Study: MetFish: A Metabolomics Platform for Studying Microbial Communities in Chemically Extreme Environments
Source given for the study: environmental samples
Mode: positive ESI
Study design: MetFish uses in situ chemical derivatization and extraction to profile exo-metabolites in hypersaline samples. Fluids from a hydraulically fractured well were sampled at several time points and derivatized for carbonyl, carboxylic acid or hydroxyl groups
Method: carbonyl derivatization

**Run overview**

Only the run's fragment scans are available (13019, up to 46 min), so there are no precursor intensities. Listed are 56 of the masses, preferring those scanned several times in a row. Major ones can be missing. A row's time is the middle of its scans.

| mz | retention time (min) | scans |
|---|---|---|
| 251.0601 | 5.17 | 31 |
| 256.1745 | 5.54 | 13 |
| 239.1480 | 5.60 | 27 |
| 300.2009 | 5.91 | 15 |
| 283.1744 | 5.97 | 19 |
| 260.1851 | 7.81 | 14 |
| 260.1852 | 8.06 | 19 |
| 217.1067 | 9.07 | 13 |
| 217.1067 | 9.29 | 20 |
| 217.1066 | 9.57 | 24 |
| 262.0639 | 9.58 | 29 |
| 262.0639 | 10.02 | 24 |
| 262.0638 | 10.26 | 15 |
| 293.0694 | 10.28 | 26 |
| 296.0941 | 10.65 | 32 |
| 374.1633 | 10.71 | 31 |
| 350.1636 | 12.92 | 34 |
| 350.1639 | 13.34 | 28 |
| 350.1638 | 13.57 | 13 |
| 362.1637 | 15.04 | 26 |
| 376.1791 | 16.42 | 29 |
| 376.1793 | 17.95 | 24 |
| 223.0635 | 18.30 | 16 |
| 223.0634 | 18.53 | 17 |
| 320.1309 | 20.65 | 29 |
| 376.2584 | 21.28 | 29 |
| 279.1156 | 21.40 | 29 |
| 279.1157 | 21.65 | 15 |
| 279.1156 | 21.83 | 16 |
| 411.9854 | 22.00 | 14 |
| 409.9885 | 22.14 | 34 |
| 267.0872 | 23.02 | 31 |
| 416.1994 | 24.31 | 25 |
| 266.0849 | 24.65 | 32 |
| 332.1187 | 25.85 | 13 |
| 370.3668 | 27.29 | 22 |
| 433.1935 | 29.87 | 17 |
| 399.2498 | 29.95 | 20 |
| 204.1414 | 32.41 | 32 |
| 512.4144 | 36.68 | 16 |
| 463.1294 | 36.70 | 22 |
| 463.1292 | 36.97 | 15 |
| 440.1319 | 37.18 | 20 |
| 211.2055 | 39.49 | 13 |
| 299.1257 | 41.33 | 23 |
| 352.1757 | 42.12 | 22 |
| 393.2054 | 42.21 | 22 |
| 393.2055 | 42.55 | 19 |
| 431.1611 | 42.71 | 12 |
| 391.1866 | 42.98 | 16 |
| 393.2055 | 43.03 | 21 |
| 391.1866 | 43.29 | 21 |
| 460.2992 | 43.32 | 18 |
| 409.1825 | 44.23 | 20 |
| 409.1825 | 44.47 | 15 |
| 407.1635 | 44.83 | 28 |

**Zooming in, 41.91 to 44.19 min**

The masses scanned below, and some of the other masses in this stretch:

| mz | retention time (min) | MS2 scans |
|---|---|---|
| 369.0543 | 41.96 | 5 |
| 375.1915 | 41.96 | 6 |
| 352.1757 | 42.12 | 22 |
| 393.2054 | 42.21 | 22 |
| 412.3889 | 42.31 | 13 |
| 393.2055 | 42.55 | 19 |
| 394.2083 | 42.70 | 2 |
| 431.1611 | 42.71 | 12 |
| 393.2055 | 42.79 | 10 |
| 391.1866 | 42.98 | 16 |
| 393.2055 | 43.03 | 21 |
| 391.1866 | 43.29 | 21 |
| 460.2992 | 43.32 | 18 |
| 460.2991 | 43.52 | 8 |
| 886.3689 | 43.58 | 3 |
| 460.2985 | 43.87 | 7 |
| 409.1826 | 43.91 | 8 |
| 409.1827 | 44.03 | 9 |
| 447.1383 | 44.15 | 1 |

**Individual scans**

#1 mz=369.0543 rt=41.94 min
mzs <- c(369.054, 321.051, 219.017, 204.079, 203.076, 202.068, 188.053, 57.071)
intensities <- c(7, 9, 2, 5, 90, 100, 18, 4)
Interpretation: Ion C19H17N2S3+, likely [M+H]+ of C19H16N2S3; structure open. (p = 0.77)

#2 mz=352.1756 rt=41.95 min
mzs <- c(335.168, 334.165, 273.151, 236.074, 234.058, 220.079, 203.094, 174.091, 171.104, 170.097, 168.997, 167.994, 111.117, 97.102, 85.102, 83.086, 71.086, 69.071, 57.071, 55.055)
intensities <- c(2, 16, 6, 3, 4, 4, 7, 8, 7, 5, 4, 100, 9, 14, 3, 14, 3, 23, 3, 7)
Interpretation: Tentatively 1-(1,3-benzothiazol-2-ylsulfanyl)dodecan-2-ol, CCCCCCCCCCC(O)CSc1nc2ccccc2s1 or a related isomer (C19H29NOS2, [M+H]+). (p = 0.52).
Candidates for C19H29NOS2 [M+H]+, with the chance of each: 1-(1,3-benzothiazol-2-ylsulfanyl)dodecan-2-ol, CCCCCCCCCCC(O)CSc1nc2ccccc2s1, p=0.28; other, p=0.72

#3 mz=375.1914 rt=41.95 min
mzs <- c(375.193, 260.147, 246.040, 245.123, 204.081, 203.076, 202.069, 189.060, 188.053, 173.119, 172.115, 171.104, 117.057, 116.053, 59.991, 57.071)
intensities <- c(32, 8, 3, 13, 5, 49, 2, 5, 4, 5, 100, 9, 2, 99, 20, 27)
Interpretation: Low-mass fragments fit 57.071 C4H9+. Tentative formulas, best first: C21H31N2S2+ 0.14. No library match.

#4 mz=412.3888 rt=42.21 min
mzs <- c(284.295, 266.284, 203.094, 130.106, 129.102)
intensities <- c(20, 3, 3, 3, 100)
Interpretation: The ion is C24H50N3O2+. (p = 0.98)

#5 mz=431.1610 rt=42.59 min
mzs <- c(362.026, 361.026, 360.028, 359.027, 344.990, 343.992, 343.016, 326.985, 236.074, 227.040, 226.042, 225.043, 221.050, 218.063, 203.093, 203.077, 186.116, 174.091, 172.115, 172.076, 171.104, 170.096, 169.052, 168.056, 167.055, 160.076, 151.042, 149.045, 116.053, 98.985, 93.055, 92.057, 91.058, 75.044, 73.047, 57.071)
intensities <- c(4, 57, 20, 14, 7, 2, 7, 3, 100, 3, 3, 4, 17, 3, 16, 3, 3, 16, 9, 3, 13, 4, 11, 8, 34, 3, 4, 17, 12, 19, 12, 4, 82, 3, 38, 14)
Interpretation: Ion formula probably C18H36KN2OS3+. This ion alone may not settle the call.

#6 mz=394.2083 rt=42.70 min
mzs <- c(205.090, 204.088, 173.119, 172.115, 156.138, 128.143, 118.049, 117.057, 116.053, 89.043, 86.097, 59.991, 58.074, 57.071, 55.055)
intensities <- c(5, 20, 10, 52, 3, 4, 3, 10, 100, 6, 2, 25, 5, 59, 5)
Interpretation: Ion C18H37N2OS3+, likely [M+H]+ of C18H36N2OS3; structure open. The selected precursor is its M+1 isotope peak. (p = 0.81)

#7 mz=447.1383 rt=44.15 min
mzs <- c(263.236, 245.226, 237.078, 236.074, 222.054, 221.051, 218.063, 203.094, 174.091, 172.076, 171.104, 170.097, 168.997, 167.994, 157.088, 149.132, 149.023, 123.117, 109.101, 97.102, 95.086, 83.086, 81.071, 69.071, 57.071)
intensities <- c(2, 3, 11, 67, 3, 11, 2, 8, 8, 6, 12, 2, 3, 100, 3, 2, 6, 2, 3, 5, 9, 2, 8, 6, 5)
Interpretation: Low-mass fragments fit 97.102 C7H13+, 95.086 C7H11+, 81.071 C6H9+, 69.071 C5H9+. No formula scored well. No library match.

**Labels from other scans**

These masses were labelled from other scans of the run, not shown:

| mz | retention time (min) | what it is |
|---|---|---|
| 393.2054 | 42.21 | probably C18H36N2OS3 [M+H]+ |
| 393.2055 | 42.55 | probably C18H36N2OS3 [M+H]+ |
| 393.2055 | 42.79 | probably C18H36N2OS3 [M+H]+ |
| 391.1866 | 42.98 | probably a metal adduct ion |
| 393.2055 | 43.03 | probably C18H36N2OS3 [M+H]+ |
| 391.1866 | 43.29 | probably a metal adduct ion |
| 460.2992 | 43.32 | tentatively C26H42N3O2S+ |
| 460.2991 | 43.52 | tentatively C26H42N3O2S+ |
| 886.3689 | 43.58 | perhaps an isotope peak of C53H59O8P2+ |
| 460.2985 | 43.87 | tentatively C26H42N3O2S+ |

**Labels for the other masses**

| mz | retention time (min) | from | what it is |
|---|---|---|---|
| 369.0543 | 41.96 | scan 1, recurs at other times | probably C19H16N2S3 [M+H]+ (perhaps background, or a peak's tail) |
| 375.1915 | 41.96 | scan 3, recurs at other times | unknown (perhaps background, or a peak's tail) |
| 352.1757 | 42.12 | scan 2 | tentatively 1-(1,3-benzothiazol-2-ylsulfanyl)dodecan-2-ol or an isomer, C19H29NOS2 [M+H]+ |
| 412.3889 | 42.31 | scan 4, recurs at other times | C24H50N3O2+ (perhaps background, or a peak's tail) |
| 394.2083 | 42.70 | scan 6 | perhaps an isotope peak of C18H37N2OS3+ |
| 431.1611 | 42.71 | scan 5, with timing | probably [M+K]+ of the molecule that gives 393.2055 (C18H36N2OS3) |
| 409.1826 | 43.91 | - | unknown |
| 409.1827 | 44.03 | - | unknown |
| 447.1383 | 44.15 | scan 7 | unknown |

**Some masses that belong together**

- At 42.79 min, 2 masses probably come from one molecule, C18H36N2OS3: 393.2055 [M+H]+ and 431.1611 [M+K]+.